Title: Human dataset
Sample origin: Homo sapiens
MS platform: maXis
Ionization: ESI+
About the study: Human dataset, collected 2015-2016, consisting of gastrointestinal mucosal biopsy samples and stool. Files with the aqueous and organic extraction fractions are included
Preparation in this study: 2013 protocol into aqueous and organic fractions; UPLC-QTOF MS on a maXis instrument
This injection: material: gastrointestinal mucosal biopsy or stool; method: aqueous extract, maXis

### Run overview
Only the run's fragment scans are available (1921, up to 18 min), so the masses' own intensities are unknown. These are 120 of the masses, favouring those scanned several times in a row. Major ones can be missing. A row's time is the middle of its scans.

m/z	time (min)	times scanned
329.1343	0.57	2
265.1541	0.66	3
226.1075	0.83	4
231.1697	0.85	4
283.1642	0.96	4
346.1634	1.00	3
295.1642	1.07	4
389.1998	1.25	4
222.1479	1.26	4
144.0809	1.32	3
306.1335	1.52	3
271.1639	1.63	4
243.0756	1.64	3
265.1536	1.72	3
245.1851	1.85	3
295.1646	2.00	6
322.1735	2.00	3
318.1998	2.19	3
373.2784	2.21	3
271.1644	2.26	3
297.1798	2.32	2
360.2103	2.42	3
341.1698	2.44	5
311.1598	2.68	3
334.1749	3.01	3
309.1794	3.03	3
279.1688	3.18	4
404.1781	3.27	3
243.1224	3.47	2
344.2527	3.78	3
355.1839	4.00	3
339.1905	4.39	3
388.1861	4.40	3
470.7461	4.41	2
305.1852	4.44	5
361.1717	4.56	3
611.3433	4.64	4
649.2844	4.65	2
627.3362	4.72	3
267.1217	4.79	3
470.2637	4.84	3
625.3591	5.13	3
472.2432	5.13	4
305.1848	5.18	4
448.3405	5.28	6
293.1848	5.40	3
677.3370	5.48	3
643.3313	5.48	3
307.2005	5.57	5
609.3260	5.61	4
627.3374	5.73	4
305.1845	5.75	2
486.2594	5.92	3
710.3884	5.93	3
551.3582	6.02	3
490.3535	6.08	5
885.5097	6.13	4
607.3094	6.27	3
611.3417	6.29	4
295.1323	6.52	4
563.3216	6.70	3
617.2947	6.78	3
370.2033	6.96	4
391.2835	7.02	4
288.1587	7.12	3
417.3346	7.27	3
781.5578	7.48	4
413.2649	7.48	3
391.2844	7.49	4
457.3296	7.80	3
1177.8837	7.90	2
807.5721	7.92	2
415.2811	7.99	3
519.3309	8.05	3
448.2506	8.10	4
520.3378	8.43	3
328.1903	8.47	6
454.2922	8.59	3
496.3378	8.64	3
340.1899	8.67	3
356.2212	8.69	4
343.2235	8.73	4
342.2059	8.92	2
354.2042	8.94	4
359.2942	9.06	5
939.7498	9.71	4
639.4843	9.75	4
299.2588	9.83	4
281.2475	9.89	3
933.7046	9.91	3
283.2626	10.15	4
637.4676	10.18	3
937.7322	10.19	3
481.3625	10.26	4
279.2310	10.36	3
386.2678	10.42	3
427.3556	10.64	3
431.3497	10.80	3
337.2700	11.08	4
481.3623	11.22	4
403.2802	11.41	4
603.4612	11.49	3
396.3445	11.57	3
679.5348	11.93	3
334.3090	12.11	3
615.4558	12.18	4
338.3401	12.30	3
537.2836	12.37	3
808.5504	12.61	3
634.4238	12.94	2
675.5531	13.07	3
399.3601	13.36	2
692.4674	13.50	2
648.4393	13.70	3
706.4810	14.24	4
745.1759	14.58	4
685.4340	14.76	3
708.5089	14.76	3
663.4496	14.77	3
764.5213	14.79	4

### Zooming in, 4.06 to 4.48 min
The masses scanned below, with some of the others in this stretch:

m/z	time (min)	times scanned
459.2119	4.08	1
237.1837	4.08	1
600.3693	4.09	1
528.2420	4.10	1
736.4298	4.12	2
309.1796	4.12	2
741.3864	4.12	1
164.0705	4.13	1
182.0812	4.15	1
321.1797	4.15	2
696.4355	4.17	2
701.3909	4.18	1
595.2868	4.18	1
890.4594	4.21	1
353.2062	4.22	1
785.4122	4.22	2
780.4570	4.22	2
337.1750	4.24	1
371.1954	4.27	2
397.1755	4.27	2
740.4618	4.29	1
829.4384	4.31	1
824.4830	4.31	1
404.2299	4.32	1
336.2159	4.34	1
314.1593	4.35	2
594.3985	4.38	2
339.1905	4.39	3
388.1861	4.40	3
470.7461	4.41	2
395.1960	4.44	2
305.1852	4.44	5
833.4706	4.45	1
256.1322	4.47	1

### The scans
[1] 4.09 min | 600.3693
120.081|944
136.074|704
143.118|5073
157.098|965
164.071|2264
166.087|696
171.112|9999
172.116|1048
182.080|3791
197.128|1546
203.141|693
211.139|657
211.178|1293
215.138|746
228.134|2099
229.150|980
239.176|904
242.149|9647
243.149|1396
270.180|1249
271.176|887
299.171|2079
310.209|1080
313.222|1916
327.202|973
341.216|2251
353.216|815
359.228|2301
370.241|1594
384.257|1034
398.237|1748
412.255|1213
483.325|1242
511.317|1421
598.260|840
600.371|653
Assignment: Ion C27H50N7O8+, likely [M+H]+ of C27H49N7O8; structure open.
Peak formulas, by exact mass: 600.371 = C27H50N7O8+ (precursor); 412.255 = C19H34N5O5+ (loss of C8H16N2O3); 398.237 = C13H32N7O7+; 310.209 = C11H28N5O5+; 271.176 = C12H23N4O3+; 239.176 = C13H23N2O2+; 228.134 = C10H18N3O3+; 215.138 = C10H19N2O3+; 197.128 = C10H17N2O2+; 182.080 = C7H10N4O2+•; 171.112 = C8H15N2O2+; 166.087 = C9H12NO2+; 164.071 = C9H10NO2+; 157.098 = C7H13N2O2+; 143.118 = C7H15N2O+; 120.081 = C8H10N+

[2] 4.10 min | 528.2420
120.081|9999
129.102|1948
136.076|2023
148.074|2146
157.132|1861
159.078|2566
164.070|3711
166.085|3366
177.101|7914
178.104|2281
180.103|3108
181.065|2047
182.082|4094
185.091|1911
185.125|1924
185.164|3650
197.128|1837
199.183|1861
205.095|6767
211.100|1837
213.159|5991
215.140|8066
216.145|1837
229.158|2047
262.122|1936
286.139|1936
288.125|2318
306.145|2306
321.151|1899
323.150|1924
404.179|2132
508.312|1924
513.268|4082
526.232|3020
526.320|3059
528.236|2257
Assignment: Fragments with one fitting formula: 136.076 C8H10NO+, 120.081 C8H10N+. Possible markers: 136.076 (tyrosine immonium), 120.081 (phenylalanine immonium).

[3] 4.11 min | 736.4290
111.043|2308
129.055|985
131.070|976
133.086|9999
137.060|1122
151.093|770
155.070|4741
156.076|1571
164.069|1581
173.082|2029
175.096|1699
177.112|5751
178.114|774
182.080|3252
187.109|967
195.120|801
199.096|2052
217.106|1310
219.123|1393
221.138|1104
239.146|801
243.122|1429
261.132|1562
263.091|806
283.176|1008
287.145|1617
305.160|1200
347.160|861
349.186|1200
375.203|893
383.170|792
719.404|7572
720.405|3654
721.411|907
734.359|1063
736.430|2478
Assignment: Best ion formula, uncertain: C32H66NO17+.
Peak formulas, by exact mass: 736.430 = C32H66NO17+ (precursor); 719.404 = C32H63O17+ (loss of NH3); 383.170 = C19H27O8+; 349.186 = C16H29O8+; 305.160 = C14H25O7+; 283.176 = C12H27O7+; 263.091 = C14H15O5+; 261.132 = C12H21O6+; 243.122 = C12H19O5+; 221.138 = C10H21O5+; 219.123 = C10H19O5+; 217.106 = C10H17O5+; 199.096 = C10H15O4+; 182.080 = C9H12NO3+; 177.112 = C8H17O4+; 175.096 = C8H15O4+; 173.082 = C8H13O4+; 155.070 = C8H11O3+; 137.060 = C8H9O2+; 133.086 = C6H13O3+; 131.070 = C6H11O3+; 129.055 = C6H9O3+; 111.043 = C6H7O2+

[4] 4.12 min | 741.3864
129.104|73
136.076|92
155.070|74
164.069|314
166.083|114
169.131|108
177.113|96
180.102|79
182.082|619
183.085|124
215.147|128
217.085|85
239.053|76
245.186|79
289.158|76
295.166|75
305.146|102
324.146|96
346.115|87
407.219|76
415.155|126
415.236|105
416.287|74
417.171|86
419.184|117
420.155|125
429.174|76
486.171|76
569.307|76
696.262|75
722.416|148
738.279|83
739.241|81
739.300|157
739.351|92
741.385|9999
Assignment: Best ion formula, uncertain: C32H62NaO17+. Another ion of the same compound would help confirm this.

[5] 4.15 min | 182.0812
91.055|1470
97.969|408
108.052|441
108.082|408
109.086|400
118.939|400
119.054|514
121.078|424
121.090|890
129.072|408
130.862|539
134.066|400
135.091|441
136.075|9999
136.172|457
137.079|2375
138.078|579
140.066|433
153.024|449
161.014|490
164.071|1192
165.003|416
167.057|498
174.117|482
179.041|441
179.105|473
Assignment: Ion C9H12NO3+, likely [M+H]+ of C9H11NO3; structure open.
Peak formulas, by exact mass: 164.071 = C9H10NO2+ (loss of H2O); 136.075 = C8H10NO+ (loss of CH2O2); 108.082 = C7H10N+ (loss of C2H2O3); 91.055 = C7H7+ (loss of C2H5NO3)

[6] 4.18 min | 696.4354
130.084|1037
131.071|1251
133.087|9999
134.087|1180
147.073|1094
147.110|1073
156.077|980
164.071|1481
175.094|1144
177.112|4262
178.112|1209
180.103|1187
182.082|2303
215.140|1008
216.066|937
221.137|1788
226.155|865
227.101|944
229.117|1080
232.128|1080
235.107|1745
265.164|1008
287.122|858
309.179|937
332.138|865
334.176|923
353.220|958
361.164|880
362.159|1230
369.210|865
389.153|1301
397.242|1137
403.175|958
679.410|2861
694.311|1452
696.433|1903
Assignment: HO-PEG15-OH, OCCOCCOCCOCCOCCOCCOCCOCCOCCOCCOCCOCCOCCOCCOCCO; C30H62O16, [M+NH4]+. No standard was run. Likely class: Organooxygen compounds.
Peak formulas, by exact mass: 696.433 = C30H66NO16+ (precursor); 679.410 = C30H63O16+ (loss of NH3); 369.210 = C16H33O9+ (piece *OCCOCCOCCOCCOCCOCCOCCOCCO); 362.159 = C19H24NO6+; 361.164 = C20H25O6+; 265.164 = C12H25O6+ (piece *CCOCCOCCOCCOCCOCCO); 216.066 = C12H10NO3+; 180.103 = C10H14NO2+; 177.112 = C8H17O4+ (piece *CCOCCOCCOCCO); 164.071 = C9H10NO2+; 133.087 = C6H13O3+ (piece *CCOCCOCCO); 131.071 = C6H11O3+
Chance of each structure for C30H62O16 [M+NH4]+: 0.99 HO-PEG15-OH, OCCOCCOCCOCCOCCOCCOCCOCCOCCOCCOCCOCCOCCOCCOCCO; 0.01 something else

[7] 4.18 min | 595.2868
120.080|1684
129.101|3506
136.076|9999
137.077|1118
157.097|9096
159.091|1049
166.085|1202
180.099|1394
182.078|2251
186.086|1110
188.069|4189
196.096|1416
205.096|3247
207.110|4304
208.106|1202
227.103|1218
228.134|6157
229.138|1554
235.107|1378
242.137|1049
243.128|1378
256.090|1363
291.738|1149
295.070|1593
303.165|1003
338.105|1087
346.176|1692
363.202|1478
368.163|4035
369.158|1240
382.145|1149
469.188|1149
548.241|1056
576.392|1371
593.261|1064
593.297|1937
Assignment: Ion C30H39N6O7+, likely [M+H]+ of C30H38N6O7; structure open. Likely class: Polypeptides.
Peak formulas, by exact mass: 469.188 = C27H25N4O4+; 363.202 = C18H27N4O4+; 346.176 = C18H24N3O4+; 303.165 = C12H23N4O5+; 295.070 = C16H11N2O4+; 256.090 = C5H14N5O7+; 242.137 = C10H18N4O3+•; 228.134 = C10H18N3O3+; 205.096 = C11H13N2O2+; 166.085 = C7H10N4O+•; 159.091 = C10H11N2+; 157.097 = C7H13N2O2+; 136.076 = C8H10NO+; 120.080 = C8H10N+

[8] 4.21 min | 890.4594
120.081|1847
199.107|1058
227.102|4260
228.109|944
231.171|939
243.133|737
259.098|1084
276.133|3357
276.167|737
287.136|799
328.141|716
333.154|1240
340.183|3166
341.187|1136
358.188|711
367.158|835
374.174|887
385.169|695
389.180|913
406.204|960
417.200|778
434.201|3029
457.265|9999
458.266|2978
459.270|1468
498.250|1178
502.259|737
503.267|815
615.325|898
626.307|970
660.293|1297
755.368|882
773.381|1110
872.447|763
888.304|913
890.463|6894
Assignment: Ion C41H64N9O13+, likely [M+H]+ of C41H63N9O13; structure open.
Peak formulas, by exact mass: 890.463 = C41H64N9O13+ (precursor); 872.447 = C41H62N9O12+ (loss of H2O); 660.293 = C25H42N9O12+; 328.141 = C16H18N5O3+; 243.133 = C11H19N2O4+; 231.171 = C11H23N2O3+; 228.109 = C8H14N5O3+; 227.102 = C10H15N2O4+; 199.107 = C9H15N2O3+; 120.081 = C8H10N+

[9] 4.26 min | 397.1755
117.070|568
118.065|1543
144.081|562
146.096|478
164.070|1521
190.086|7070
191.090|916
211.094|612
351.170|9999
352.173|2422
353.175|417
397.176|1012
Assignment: [M+H]+ of C22H24N2O5. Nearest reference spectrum Benazeprilat, O=C(O)CN1C(=O)C(NC(CCc2ccccc2)C(=O)O)CCc2ccccc21; the fit is partial, so an isomer is as likely. Class: Carboxylic acids and derivatives.
Peak formulas, by exact mass: 397.176 = C22H25N2O5+ (precursor); 351.170 = C21H23N2O3+ (loss of CH2O2); 190.086 = C11H12NO2+; 164.070 = C9H10NO2+; 146.096 = C10H12N+; 144.081 = C10H10N+; 118.065 = C8H8N+; 117.070 = C9H9+

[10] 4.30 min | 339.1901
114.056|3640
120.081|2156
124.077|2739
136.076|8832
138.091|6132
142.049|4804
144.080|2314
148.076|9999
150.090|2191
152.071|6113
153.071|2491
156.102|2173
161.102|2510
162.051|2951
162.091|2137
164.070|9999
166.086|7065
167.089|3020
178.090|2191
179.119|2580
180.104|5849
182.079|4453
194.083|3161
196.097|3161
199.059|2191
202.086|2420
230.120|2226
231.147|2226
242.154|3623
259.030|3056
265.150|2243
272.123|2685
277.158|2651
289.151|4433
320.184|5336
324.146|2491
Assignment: Best ion formula, uncertain: C17H27N2O5+.

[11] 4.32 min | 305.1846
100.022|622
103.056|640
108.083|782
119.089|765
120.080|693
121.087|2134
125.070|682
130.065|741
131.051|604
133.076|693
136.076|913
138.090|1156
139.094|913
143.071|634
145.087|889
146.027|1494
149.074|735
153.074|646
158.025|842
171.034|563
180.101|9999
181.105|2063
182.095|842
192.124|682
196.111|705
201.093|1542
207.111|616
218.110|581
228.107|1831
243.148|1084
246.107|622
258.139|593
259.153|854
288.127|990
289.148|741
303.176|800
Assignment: Best ion formula, uncertain: C17H25N2O3+.
Peak formulas, by exact mass: 243.148 = C15H19N2O+ (loss of C2H6O2); 196.111 = C14H14N+; 180.101 = C10H14NO2+ (loss of C7H11NO); 143.071 = C7H11O3+ (loss of C10H14N2); 136.076 = C8H10NO+ (loss of C9H15NO2); 133.076 = C8H9N2+ (loss of C9H16O3); 130.065 = C9H8N+ (loss of C8H17NO3); 120.080 = C8H10N+ (loss of C9H15NO3)

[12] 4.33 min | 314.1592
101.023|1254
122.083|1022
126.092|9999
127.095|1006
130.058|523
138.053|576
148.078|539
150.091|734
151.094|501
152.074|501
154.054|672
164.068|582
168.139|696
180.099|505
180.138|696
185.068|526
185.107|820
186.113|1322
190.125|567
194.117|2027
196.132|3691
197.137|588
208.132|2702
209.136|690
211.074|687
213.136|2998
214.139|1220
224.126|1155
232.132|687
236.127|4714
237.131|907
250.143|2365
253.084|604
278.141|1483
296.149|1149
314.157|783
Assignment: Precursor loses H2O to 296.149, CH2O2 + H2O to 250.143. Fragments with one fitting formula: 168.139 C10H18NO+, 101.023 C4H5O3+.

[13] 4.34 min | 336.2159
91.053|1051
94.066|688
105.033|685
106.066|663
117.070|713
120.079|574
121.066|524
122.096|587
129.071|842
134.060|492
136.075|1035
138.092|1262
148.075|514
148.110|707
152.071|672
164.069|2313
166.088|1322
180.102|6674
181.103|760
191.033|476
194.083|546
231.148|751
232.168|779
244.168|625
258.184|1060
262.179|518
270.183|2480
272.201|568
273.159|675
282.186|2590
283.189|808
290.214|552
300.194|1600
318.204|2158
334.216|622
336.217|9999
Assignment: Ion C19H30NO4+, likely [M+H]+ of C19H29NO4; structure open.
Peak formulas, by exact mass: 336.217 = C19H30NO4+ (precursor); 282.186 = C19H24NO+ (loss of 3 H2O); 272.201 = C18H26NO+ (loss of CH2O2 + H2O); 262.179 = C16H24NO2+ (loss of C3H6O2); 258.184 = C17H24NO+ (loss of C2H6O3); 232.168 = C15H22NO+ (loss of C4H8O3); 180.102 = C10H14NO2+ (loss of C9H16O2); 152.071 = C8H10NO2+ (loss of C11H20O2); 138.092 = C8H12NO+ (loss of C11H18O3); 136.075 = C8H10NO+; 134.060 = C8H8NO+; 122.096 = C8H12N+; 117.070 = C9H9+; 106.066 = C7H8N+; 105.033 = C7H5O+; 94.066 = C6H8N+

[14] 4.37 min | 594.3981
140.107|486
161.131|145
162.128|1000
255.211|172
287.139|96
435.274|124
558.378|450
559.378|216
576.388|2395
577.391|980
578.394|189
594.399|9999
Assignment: Ion C33H56NO8+, likely [M+H]+ of C33H55NO8; structure open. Likely class: Steroids and steroid derivatives.
Peak formulas, by exact mass: 594.399 = C33H56NO8+ (precursor); 576.388 = C33H54NO7+ (loss of H2O); 558.378 = C33H52NO6+ (loss of 2 H2O); 435.274 = C25H39O6+ (loss of C8H17NO2); 255.211 = C19H27+; 162.128 = C11H16N+; 140.107 = C8H14NO+

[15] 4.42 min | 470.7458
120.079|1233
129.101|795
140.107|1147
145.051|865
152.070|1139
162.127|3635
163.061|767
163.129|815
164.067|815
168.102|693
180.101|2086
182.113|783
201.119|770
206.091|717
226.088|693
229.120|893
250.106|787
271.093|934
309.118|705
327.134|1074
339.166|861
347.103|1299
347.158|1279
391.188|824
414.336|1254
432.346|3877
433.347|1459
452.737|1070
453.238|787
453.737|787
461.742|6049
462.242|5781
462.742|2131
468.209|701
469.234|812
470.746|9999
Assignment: Precursor loses H2O to 452.737. Fragments with one fitting formula: 162.127 C11H16N+.

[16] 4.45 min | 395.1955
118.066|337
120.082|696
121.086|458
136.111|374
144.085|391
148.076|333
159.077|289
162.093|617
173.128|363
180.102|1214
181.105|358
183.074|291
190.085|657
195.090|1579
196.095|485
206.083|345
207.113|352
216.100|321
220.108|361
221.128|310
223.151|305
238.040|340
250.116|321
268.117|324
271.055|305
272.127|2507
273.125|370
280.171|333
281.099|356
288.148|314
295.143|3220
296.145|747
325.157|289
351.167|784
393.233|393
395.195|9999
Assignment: Ion C23H27N2O4+, likely [M+H]+ of C23H26N2O4; structure open.
Peak formulas, by exact mass: 395.195 = C23H27N2O4+ (precursor); 295.143 = C18H19N2O2+ (loss of C5H8O2); 280.171 = C19H22NO+ (loss of C4H5NO3); 273.125 = C15H17N2O3+ (loss of C8H10O); 272.127 = C16H18NO3+ (loss of C7H9NO); 221.128 = C12H17N2O2+ (loss of C11H10O2); 220.108 = C13H16O3+•; 207.113 = C11H15N2O2+ (loss of C12H12O2); 206.083 = C14H10N2+•; 195.090 = C10H13NO3+•; 180.102 = C10H14NO2+; 173.128 = C8H17N2O2+; 148.076 = C9H10NO+; 136.111 = C9H14N+; 121.086 = C5H13O3+; 118.066 = C8H8N+

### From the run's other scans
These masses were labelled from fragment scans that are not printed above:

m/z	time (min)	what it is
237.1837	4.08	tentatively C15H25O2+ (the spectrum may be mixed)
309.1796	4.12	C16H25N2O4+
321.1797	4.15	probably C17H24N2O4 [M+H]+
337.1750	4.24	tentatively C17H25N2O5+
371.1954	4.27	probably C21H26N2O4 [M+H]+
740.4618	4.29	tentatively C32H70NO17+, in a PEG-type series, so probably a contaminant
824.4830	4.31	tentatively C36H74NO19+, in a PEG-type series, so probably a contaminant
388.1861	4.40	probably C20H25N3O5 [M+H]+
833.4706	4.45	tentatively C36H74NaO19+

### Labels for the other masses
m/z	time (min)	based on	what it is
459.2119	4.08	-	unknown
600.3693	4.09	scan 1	probably C27H49N7O8 [M+H]+
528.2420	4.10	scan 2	unknown
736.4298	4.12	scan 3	tentatively C32H66NO17+, in a PEG-type series, so probably a contaminant
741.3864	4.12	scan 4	tentatively C32H62NaO17+
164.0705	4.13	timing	probably [M+H-H2O]+ of the molecule that gives 182.0812 (C9H11NO3)
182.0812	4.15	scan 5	probably C9H11NO3 [M+H]+
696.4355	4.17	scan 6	HO-PEG15-OH, C30H62O16 [M+NH4]+, usually a lab contaminant
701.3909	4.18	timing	probably [M+Na]+ of the molecule that gives 696.4355 (HO-PEG15-OH), usually a lab contaminant
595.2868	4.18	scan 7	probably C30H38N6O7 [M+H]+
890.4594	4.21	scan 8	probably C41H63N9O13 [M+H]+
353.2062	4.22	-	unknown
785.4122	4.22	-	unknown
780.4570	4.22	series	likely an ethoxylated polymer, one of a series with steps of C2H4O
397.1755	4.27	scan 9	tentatively Benazeprilat or an isomer, C22H24N2O5 [M+H]+
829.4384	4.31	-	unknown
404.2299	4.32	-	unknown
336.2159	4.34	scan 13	probably C19H29NO4 [M+H]+
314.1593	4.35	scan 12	unknown
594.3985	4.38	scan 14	probably C33H55NO8 [M+H]+
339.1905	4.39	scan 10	tentatively C17H27N2O5+
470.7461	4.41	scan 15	unknown
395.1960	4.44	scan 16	probably C23H26N2O4 [M+H]+
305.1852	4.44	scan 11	tentatively C17H25N2O3+
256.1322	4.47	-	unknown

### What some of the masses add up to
- At 4.15 min, 2 masses probably come from one molecule, C9H11NO3: 182.0812 [M+H]+ and 164.0705 [M+H-H2O]+.
- At 4.17 min, 2 masses probably come from one molecule, HO-PEG15-OH (C30H62O16), usually a lab contaminant: 696.4355 [M+NH4]+ and 701.3909 [M+Na]+.